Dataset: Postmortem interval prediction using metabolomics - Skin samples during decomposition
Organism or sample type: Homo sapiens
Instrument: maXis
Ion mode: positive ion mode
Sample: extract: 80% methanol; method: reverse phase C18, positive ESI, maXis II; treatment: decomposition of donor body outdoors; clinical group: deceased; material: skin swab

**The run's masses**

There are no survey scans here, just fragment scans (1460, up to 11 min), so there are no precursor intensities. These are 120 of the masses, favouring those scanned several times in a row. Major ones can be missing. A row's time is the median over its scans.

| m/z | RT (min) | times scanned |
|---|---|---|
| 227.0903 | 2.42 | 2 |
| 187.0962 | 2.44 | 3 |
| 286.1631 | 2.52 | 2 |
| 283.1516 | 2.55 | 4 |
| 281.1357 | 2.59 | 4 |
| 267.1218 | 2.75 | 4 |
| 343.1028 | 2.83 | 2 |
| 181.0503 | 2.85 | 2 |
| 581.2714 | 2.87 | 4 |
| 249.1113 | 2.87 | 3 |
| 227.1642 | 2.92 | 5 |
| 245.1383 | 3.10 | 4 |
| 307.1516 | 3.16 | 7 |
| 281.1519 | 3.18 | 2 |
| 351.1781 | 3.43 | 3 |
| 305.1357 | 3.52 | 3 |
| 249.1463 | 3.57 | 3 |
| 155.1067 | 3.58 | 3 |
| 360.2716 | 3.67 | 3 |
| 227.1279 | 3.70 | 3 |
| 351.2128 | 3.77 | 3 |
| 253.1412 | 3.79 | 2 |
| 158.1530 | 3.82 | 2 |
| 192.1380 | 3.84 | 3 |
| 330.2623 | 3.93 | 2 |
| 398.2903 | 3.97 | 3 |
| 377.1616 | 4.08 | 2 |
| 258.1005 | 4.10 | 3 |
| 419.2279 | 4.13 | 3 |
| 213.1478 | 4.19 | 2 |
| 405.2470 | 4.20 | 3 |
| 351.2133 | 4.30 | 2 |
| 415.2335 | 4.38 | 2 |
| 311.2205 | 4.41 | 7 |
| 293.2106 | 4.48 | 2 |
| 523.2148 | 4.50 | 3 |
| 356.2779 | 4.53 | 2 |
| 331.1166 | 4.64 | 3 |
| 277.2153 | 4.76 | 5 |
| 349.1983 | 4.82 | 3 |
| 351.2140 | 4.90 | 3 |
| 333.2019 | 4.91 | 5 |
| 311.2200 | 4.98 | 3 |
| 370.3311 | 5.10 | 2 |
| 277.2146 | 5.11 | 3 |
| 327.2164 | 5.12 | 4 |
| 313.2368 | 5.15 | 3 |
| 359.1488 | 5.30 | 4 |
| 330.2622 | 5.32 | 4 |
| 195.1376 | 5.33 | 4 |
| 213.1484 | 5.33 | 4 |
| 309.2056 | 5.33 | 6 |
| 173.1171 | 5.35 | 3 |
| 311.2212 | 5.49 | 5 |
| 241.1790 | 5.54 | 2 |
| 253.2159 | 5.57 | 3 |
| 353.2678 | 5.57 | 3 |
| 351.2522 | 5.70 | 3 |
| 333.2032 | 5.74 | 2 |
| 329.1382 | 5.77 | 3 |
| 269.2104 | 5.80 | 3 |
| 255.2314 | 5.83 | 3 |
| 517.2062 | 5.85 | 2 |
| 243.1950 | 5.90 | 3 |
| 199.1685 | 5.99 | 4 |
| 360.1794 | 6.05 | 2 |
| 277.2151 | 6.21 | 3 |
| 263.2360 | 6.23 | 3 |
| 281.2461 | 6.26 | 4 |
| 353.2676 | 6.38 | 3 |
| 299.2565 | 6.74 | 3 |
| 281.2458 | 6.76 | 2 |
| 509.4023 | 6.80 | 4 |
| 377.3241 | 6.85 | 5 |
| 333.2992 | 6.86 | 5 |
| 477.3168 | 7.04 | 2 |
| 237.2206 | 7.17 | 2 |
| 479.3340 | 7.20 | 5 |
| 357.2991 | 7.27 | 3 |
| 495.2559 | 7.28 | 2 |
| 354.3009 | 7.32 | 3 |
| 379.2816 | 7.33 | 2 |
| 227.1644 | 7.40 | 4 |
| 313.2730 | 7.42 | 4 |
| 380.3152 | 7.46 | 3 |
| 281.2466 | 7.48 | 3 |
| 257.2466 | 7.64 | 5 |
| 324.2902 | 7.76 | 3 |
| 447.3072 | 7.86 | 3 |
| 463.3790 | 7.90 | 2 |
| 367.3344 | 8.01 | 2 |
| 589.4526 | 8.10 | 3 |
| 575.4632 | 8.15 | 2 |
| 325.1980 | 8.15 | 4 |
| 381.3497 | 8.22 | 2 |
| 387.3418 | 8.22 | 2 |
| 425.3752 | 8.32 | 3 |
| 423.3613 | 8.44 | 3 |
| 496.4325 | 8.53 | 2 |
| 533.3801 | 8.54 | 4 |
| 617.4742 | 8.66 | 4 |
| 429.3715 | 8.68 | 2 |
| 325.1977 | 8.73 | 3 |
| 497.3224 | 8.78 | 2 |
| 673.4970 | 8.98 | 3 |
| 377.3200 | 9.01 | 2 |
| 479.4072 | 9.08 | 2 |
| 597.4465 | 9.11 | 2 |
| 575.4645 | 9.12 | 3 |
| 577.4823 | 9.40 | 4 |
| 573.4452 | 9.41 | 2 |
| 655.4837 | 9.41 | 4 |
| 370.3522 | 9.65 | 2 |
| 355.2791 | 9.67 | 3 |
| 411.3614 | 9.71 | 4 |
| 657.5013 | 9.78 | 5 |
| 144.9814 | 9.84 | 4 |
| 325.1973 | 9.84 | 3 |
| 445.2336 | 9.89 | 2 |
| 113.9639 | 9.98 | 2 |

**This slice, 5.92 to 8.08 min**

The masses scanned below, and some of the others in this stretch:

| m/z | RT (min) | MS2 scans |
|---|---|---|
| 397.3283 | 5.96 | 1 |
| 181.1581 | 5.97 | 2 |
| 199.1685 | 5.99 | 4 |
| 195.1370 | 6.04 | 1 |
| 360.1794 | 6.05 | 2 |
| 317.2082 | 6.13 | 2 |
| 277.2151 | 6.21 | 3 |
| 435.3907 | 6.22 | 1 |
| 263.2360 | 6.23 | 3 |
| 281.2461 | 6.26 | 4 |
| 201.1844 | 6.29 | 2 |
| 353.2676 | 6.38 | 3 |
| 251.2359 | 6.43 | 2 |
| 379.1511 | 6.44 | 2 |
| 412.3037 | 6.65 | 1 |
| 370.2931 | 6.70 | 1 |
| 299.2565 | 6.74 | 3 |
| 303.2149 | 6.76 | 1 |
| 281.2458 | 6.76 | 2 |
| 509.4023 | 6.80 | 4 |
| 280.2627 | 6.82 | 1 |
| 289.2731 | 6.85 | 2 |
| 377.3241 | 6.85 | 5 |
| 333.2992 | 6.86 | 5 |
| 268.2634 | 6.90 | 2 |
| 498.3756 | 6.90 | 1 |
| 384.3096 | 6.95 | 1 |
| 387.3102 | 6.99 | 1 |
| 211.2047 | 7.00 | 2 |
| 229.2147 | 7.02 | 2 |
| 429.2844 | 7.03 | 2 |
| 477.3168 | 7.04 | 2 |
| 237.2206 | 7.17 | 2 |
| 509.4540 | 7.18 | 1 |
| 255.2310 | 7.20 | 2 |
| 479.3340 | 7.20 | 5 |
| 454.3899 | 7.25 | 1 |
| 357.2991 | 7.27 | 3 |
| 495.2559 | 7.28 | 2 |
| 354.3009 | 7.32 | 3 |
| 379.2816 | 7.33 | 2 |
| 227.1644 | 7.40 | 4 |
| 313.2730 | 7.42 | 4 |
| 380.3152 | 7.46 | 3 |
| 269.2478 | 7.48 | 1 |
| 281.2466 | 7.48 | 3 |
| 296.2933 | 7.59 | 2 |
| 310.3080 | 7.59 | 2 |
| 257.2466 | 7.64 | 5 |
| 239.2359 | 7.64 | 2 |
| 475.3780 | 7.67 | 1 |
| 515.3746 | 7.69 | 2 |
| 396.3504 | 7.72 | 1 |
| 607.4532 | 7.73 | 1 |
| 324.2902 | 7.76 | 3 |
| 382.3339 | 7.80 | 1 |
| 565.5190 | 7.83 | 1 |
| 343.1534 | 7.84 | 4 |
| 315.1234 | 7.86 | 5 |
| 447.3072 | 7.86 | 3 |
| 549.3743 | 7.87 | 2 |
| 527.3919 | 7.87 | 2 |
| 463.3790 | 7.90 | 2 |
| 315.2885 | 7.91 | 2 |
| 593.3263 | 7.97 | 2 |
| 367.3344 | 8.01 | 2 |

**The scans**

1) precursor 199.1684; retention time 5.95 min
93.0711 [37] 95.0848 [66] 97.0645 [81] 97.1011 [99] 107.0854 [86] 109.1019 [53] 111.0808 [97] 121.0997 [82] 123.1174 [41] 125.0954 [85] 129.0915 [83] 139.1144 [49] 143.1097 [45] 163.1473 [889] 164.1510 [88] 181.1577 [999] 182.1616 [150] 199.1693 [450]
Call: [M+H]+ of gamma-Dodecalactone (C12H22O2); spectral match. CCCCCCCCC1CCC(=O)O1 Stereochemistry is not determined. (Lactones).
Assigned peaks:
199.1693 = C12H23O2+ precursor
181.1577 = C12H21O+ (loss of H2O)
163.1473 = C12H19+ (loss of 2 H2O)
129.0915 = C7H13O2+ (*CCCC1CCC(=O)O1)
125.0954 = C8H13O+ (loss of C4H10O)
123.1174 = C9H15+ (loss of C3H8O2)
121.0997 = C9H13+
111.0808 = C7H11O+ (loss of C5H12O)
109.1019 = C8H13+ (loss of C4H10O2)
107.0854 = C8H11+
97.1011 = C7H13+
95.0848 = C7H11+

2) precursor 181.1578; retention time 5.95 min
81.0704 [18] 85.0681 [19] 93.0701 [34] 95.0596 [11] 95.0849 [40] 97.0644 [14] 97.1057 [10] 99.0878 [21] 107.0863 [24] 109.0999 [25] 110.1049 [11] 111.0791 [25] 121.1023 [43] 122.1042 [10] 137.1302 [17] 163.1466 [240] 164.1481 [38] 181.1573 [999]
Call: Elutes with scan 1, and the two masses fit one molecule, C12H22O2, as [M+H]+ there and [M+H-H2O]+ here. The ion is then C12H21O+.
Assigned peaks:
181.1573 = C12H21O+ precursor
163.1466 = C12H19+ (loss of H2O)
121.1023 = C9H13+ (loss of C3H8O)
111.0791 = C7H11O+ (loss of C5H10)
109.0999 = C8H13+ (loss of C4H8O)
107.0863 = C8H11+ (loss of C4H10O)
97.0644 = C6H9O+ (loss of C6H12)
95.0849 = C7H11+ (loss of C5H10O)
93.0701 = C7H9+ (loss of C5H12O)
81.0704 = C6H9+

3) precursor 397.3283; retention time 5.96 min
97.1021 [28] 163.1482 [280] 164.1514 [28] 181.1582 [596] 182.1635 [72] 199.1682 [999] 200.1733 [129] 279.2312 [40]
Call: Appears at about the same time as scan 1, and together they fit one molecule, C12H22O2, as [M+H]+ there and [2M+H]+ here. So this ion is probably C24H45O4+.
Assigned peaks:
199.1682 = C12H23O2+
181.1582 = C12H21O+
163.1482 = C12H19+

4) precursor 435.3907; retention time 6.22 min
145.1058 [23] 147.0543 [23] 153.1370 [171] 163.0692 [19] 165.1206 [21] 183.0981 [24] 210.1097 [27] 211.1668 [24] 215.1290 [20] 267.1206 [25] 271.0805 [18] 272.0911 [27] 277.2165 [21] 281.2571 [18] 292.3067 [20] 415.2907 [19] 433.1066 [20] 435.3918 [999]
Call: Formula candidates: C27H51N2O2+, score 0.11.

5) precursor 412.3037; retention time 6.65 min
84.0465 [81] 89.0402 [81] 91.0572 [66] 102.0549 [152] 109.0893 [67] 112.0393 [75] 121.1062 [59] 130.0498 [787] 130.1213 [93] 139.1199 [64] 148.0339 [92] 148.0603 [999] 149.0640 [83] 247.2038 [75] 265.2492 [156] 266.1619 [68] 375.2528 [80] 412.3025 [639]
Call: Likely formula C23H41NO5 ([M+H]+, ion C23H42NO5+). (p = 0.96). Likely class: Carboxylic acids and derivatives.
Assigned peaks:
412.3025 = C23H42NO5+ precursor
247.2038 = C17H27O+
148.0603 = C5H10NO4+
130.1213 = C7H16NO+
130.0498 = C5H8NO3+
112.0393 = C5H6NO2+
102.0549 = C4H8NO2+
89.0402 = C7H5+

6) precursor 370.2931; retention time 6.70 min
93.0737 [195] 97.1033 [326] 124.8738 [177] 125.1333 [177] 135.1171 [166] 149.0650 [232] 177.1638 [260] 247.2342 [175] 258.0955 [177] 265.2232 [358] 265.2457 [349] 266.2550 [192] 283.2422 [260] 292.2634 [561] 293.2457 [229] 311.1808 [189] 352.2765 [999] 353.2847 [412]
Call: Best ion formula, uncertain: C21H40NO4+. This ion alone may not settle the call.

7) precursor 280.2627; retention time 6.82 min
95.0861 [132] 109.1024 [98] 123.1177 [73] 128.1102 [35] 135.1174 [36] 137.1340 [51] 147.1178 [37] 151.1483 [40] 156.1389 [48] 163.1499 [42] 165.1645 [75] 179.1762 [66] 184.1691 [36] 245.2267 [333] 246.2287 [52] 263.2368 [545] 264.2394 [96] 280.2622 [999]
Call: Ion formula C18H34NO+; adduct and structure open. (p = 1.00).
Assigned peaks:
280.2622 = C18H34NO+ precursor
263.2368 = C18H31O+ (loss of NH3)
245.2267 = C18H29+ (loss of H2O + NH3)
184.1691 = C11H22NO+ (loss of C7H12)
165.1645 = C12H21+
163.1499 = C12H19+
156.1389 = C9H18NO+
151.1483 = C11H19+
147.1178 = C11H15+
137.1340 = C10H17+
135.1174 = C10H15+
123.1177 = C9H15+
109.1024 = C8H13+
95.0861 = C7H11+

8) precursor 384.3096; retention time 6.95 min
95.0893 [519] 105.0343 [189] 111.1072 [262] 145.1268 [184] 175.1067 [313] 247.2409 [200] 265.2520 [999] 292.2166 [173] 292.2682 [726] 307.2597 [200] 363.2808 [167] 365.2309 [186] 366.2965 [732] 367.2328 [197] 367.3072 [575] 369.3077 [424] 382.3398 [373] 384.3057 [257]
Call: Best ion formula, uncertain: C22H42NO4+. Much of the strong signal is not assigned to this ion.

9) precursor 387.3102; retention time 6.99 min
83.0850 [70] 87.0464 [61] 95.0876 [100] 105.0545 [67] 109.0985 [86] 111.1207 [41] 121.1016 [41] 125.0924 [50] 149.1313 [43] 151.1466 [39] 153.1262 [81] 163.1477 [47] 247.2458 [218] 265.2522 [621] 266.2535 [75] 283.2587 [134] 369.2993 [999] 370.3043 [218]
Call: Likely formula C22H42O5 ([M+H]+, ion C22H43O5+). (p = 0.94). Likely class: Fatty Acyls.
Assigned peaks:
369.2993 = C22H41O4+ (loss of H2O)
265.2522 = C18H33O+
163.1477 = C12H19+
153.1262 = C10H17O+
149.1313 = C11H17+
121.1016 = C9H13+
105.0545 = C4H9O3+
83.0850 = C6H11+

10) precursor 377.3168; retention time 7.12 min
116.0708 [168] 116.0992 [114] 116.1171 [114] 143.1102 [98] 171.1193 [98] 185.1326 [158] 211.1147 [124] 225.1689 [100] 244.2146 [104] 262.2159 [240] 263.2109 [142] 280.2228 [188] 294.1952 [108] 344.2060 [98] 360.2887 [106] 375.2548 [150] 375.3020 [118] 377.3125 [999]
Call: Precursor loses NH3 to 360.2887. Small ions: 116.1171 C5H14N3+, 116.0708 C5H10NO2+.

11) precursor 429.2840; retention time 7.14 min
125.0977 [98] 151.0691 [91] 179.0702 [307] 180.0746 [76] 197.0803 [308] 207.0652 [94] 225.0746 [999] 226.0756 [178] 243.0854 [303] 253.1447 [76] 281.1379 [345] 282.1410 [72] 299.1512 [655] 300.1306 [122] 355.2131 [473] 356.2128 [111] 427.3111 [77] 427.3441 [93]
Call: Likely formula C23H40O7 ([M+H]+, ion C23H41O7+). (p = 0.93).
Assigned peaks:
355.2131 = C19H31O6+ (loss of C4H10O)
299.1512 = C15H23O6+
253.1447 = C14H21O4+
243.0854 = C11H15O6+
225.0746 = C11H13O5+
207.0652 = C11H11O4+
197.0803 = C10H13O4+
179.0702 = C10H11O3+
125.0977 = C8H13O+

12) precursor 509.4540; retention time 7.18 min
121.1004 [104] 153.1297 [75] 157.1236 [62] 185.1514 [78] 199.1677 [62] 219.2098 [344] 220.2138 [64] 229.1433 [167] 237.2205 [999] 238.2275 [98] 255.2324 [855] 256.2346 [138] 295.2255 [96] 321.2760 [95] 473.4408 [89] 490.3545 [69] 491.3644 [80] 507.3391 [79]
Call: Ion formula C32H61O4+; adduct and structure open. (p = 0.99).
Assigned peaks:
473.4408 = C32H57O2+ (loss of 2 H2O)
321.2760 = C21H37O2+
295.2255 = C18H31O3+
255.2324 = C16H31O2+
237.2205 = C16H29O+
229.1433 = C12H21O4+
219.2098 = C16H27+
199.1677 = C12H23O2+
157.1236 = C9H17O2+
121.1004 = C9H13+

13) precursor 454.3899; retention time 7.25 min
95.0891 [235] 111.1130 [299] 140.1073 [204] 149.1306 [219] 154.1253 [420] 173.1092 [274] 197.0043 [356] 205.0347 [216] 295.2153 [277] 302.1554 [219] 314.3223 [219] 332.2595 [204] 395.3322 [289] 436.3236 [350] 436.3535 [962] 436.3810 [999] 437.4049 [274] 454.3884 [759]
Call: Best ion formula, uncertain: C27H52NO4+. A better scan would help confirm this. Much of the strong signal is not assigned to this ion.

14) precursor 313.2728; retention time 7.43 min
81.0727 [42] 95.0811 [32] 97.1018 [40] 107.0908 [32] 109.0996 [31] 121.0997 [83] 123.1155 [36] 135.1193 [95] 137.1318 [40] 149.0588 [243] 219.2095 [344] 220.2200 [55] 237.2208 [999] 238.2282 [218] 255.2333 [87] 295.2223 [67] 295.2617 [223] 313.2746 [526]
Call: Ion formula C19H37O3+; adduct and structure open. (p = 1.00).
Assigned peaks:
313.2746 = C19H37O3+ precursor
295.2617 = C19H35O2+ (loss of H2O)
255.2333 = C16H31O2+ (loss of C3H6O)
237.2208 = C16H29O+ (loss of C3H8O2)
219.2095 = C16H27+
137.1318 = C10H17+
121.0997 = C9H13+
97.1018 = C7H13+

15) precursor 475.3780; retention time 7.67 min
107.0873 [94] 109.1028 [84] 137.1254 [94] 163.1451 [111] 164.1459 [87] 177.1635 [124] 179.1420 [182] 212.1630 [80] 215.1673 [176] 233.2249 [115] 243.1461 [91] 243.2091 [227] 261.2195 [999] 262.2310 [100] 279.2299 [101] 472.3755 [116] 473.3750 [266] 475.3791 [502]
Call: Small ions: 109.1028 C8H13+, 107.0873 C8H11+.

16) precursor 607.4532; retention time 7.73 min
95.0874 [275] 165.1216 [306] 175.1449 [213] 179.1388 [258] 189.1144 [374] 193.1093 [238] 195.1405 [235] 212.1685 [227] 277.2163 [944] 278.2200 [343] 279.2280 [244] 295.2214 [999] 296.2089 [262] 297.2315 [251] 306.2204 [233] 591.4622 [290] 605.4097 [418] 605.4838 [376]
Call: Small ions: 95.0874 C7H11+.

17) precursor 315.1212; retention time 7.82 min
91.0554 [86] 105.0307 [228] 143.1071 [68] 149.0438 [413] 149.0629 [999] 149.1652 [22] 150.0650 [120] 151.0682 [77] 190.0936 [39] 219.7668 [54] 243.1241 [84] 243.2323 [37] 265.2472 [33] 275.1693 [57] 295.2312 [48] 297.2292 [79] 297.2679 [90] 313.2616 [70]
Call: Best ion formula, uncertain: C18H19O5+. Much of the strong signal is not assigned to this ion.

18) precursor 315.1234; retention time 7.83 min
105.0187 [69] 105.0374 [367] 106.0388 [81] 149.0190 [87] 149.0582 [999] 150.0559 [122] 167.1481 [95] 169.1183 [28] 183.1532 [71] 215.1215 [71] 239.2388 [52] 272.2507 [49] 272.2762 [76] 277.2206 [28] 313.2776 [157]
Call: [M+H]+ of C18H18O5, probably Diethylene glycol dibenzoate, O=C(OCCOCCOC(=O)c1ccccc1)c1ccccc1. A better scan would help confirm this. (p = 0.76).
Structure candidates for C18H18O5 [M+H]+, most likely first:
Diethylene glycol dibenzoate, O=C(OCCOCCOC(=O)c1ccccc1)c1ccccc1 (76%)
other (24%)
Assigned peaks:
149.0582 = C9H9O2+ (*CCOC(=O)c1ccccc1)
105.0187 = C3H5O4+

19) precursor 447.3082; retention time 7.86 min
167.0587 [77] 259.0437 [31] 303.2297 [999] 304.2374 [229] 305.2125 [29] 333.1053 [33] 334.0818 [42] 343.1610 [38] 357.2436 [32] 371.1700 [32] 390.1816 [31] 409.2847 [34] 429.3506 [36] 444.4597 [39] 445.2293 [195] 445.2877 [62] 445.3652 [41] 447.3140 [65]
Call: Best ion formula, uncertain: C25H44NaO5+. (p = 0.64)

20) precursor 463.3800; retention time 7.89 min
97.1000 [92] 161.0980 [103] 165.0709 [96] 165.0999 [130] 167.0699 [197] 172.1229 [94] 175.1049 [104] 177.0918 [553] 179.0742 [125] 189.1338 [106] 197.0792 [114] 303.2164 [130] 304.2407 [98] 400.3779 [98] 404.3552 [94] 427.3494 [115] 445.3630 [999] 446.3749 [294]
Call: Best ion formula, uncertain: C29H51O4+. A better scan would help confirm this. (p = 0.84).
Structure candidates for C29H50O4 [M+H]+, most likely first:
Alpha-Tocospiro A, CC(=O)C1(O)C(C)=C(C)C(=O)C12CCC(C)(CCCC(C)CCCC(C)CCCC(C)C)O2 (10%)
CC(=O)C12OC(C)(CCCC(C)CCCC(C)CCCC(C)C)CCC1(O)C(=O)C(C)=C2C (3%)
other (87%)
Assigned peaks:
445.3630 = C29H49O3+ (loss of H2O)
197.0792 = C10H13O4+
177.0918 = C11H13O2+
167.0699 = C9H11O3+
165.0709 = C13H9+
161.0980 = C11H13O+
97.1000 = C7H13+

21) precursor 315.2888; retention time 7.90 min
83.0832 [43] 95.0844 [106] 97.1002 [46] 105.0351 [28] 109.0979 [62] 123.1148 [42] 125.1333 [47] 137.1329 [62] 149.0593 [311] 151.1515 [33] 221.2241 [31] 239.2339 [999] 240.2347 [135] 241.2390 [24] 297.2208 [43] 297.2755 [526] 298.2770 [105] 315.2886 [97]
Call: Best ion formula, uncertain: C19H39O3+. A better scan would help confirm this. Much of the strong signal is not assigned to this ion.

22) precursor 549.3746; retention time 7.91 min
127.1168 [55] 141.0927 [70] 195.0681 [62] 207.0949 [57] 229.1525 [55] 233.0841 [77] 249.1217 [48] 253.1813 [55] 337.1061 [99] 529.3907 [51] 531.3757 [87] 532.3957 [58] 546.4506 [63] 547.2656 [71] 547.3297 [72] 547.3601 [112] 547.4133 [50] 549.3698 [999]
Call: Ion formula C30H54NaO7+; adduct and structure open. This ion alone may not settle the call.

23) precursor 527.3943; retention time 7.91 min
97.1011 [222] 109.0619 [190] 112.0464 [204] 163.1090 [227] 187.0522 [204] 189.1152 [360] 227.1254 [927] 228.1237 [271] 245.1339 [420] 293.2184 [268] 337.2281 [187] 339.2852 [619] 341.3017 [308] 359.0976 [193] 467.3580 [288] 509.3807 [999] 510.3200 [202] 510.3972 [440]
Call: Ion formula C30H55O7+; adduct and structure open. A better scan would help confirm this. Much of the strong signal is not assigned to this ion.

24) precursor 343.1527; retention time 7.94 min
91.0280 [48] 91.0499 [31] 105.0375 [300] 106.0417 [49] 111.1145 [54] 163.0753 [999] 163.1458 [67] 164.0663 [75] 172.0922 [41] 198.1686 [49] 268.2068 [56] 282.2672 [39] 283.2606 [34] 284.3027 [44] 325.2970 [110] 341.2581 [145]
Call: Tentatively Di(propylene glycol) dibenzoate, CC(COCC(C)OC(=O)c1ccccc1)OC(=O)c1ccccc1 (C20H22O5, [M+H]+). (p = 0.57). Likely class: Benzene and substituted derivatives. A better scan would help confirm this.
Structure candidates for C20H22O5 [M+H]+, most likely first:
Di(propylene glycol) dibenzoate, CC(COCC(C)OC(=O)c1ccccc1)OC(=O)c1ccccc1 (57%)
2-(2-benzoyloxypropoxy)propyl benzoate, CC(COC(=O)c1ccccc1)OCC(C)OC(=O)c1ccccc1 (10%)
3-(3-benzoyloxypropoxy)propyl benzoate, O=C(OCCCOCCCOC(=O)c1ccccc1)c1ccccc1 (9%)
2-(1-benzoyloxypropan-2-yloxy)propyl benzoate, CC(COC(=O)c1ccccc1)OC(C)COC(=O)c1ccccc1 (8%)
other (16%)
Assigned peaks:
163.0753 = C10H11O2+

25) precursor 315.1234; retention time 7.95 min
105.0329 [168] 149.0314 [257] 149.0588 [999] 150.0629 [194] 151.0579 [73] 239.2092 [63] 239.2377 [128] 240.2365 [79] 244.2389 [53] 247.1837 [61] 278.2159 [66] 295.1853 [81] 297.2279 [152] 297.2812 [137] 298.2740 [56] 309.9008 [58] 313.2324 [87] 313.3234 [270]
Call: Tentatively Diethylene glycol dibenzoate, O=C(OCCOCCOC(=O)c1ccccc1)c1ccccc1 (C18H18O5, [M+H]+). (p = 0.59).
Structure candidates for C18H18O5 [M+H]+, most likely first:
Diethylene glycol dibenzoate, O=C(OCCOCCOC(=O)c1ccccc1)c1ccccc1 (59%)
other (41%)
Assigned peaks:
149.0588 = C9H9O2+
105.0329 = C7H5O+

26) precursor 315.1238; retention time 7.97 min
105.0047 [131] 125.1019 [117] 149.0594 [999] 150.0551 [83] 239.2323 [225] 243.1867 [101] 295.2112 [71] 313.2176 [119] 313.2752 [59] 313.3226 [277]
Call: [M+H]+ of C18H18O5, probably Diethylene glycol dibenzoate, O=C(OCCOCCOC(=O)c1ccccc1)c1ccccc1. A better scan would help confirm this. (p = 0.76).
Structure candidates for C18H18O5 [M+H]+, most likely first:
Diethylene glycol dibenzoate, O=C(OCCOCCOC(=O)c1ccccc1)c1ccccc1 (76%)
other (24%)
Assigned peaks:
149.0594 = C9H9O2+ (*CCOC(=O)c1ccccc1)

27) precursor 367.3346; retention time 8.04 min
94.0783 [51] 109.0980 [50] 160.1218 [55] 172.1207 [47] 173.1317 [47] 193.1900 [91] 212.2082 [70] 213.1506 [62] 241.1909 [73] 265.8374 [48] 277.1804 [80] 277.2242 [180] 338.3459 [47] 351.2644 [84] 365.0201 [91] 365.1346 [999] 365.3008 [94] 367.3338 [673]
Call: Best ion formula, uncertain: C27H43+. A better scan would help confirm this. Much of the strong signal is not assigned to this ion.

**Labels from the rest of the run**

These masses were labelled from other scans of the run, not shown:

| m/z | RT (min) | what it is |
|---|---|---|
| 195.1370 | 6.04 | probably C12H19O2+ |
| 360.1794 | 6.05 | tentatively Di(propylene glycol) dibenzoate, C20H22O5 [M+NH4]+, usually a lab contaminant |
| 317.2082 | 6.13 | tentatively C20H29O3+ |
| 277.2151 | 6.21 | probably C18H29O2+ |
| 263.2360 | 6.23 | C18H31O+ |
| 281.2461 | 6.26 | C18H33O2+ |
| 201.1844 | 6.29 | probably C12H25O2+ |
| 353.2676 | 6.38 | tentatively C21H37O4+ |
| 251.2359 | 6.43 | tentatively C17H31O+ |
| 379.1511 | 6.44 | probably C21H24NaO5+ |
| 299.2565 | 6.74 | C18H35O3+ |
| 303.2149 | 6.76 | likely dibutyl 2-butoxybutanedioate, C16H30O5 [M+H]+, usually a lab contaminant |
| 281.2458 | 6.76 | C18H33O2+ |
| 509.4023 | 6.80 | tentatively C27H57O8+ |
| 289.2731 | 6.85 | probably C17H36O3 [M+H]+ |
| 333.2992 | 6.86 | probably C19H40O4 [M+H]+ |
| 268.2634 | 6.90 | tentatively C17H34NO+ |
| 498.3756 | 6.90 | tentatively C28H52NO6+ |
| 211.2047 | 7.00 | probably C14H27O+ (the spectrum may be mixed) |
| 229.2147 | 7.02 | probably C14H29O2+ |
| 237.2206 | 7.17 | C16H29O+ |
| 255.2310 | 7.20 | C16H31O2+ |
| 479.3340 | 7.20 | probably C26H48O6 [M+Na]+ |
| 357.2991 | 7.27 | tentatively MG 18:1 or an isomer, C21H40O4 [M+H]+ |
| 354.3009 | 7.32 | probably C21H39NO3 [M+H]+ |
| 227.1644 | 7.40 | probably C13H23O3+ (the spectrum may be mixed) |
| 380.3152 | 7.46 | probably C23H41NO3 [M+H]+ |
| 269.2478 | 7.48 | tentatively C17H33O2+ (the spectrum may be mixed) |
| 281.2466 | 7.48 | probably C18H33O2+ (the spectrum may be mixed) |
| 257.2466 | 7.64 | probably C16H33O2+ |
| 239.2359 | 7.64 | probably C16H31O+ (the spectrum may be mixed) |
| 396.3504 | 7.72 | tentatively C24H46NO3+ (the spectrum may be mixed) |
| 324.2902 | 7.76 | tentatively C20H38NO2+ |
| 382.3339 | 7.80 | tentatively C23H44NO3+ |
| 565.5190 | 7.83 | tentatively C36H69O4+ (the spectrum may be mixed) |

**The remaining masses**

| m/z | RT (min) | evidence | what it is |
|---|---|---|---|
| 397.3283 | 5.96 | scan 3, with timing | probably [2M+H]+ of the molecule that gives 199.1685 (putatively gamma-Dodecalactone) |
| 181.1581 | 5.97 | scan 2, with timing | probably [M+H-H2O]+ of the molecule that gives 199.1685 (putatively gamma-Dodecalactone) |
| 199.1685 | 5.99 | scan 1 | putatively gamma-Dodecalactone, C12H22O2 [M+H]+ |
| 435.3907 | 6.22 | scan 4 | unknown |
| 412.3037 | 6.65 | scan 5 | probably C23H41NO5 [M+H]+ |
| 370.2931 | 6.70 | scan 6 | tentatively C21H40NO4+ |
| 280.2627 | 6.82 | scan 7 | C18H34NO+ |
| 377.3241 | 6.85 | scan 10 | unknown |
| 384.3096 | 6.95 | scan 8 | tentatively C22H42NO4+ (the spectrum may be mixed) |
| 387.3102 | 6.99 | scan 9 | probably C22H42O5 [M+H]+ |
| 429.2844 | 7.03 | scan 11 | probably C23H40O7 [M+H]+ |
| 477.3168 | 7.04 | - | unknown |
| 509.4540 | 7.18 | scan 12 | C32H61O4+ |
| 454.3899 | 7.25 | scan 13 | tentatively C27H52NO4+ (the spectrum may be mixed) |
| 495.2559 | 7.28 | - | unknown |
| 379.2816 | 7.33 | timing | probably [M+Na]+ of the molecule that gives 357.2991 (tentatively MG 18:1 or an isomer) |
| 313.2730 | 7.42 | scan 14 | C19H37O3+ |
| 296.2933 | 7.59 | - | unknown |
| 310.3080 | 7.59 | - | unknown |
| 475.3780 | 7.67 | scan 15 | unknown |
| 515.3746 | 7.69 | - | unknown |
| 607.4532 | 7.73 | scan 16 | unknown |
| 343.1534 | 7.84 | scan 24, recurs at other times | tentatively Di(propylene glycol) dibenzoate, C20H22O5 [M+H]+, usually a lab contaminant (perhaps background, or a peak's tail) |
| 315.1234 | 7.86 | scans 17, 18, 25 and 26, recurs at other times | likely Diethylene glycol dibenzoate, C18H18O5 [M+H]+, usually a lab contaminant (perhaps background, or a peak's tail) |
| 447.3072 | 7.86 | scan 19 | tentatively C25H44NaO5+ |
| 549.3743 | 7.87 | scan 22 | probably C30H54NaO7+ |
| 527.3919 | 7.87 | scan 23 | probably C30H55O7+ (the spectrum may be mixed) |
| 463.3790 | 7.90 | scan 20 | tentatively C29H51O4+ |
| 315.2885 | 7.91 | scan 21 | tentatively C19H39O3+ (the spectrum may be mixed) |
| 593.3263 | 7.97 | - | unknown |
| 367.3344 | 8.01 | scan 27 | tentatively C27H43+ (the spectrum may be mixed) |

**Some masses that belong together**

- At 5.99 min, 3 masses probably come from one molecule, putatively gamma-Dodecalactone (C12H22O2): 199.1685 [M+H]+, 181.1581 [M+H-H2O]+ and 397.3283 [2M+H]+.
- At 7.27 min, 2 masses probably come from one molecule, tentatively MG 18:1 or an isomer (C21H40O4): 357.2991 [M+H]+ and 379.2816 [M+Na]+.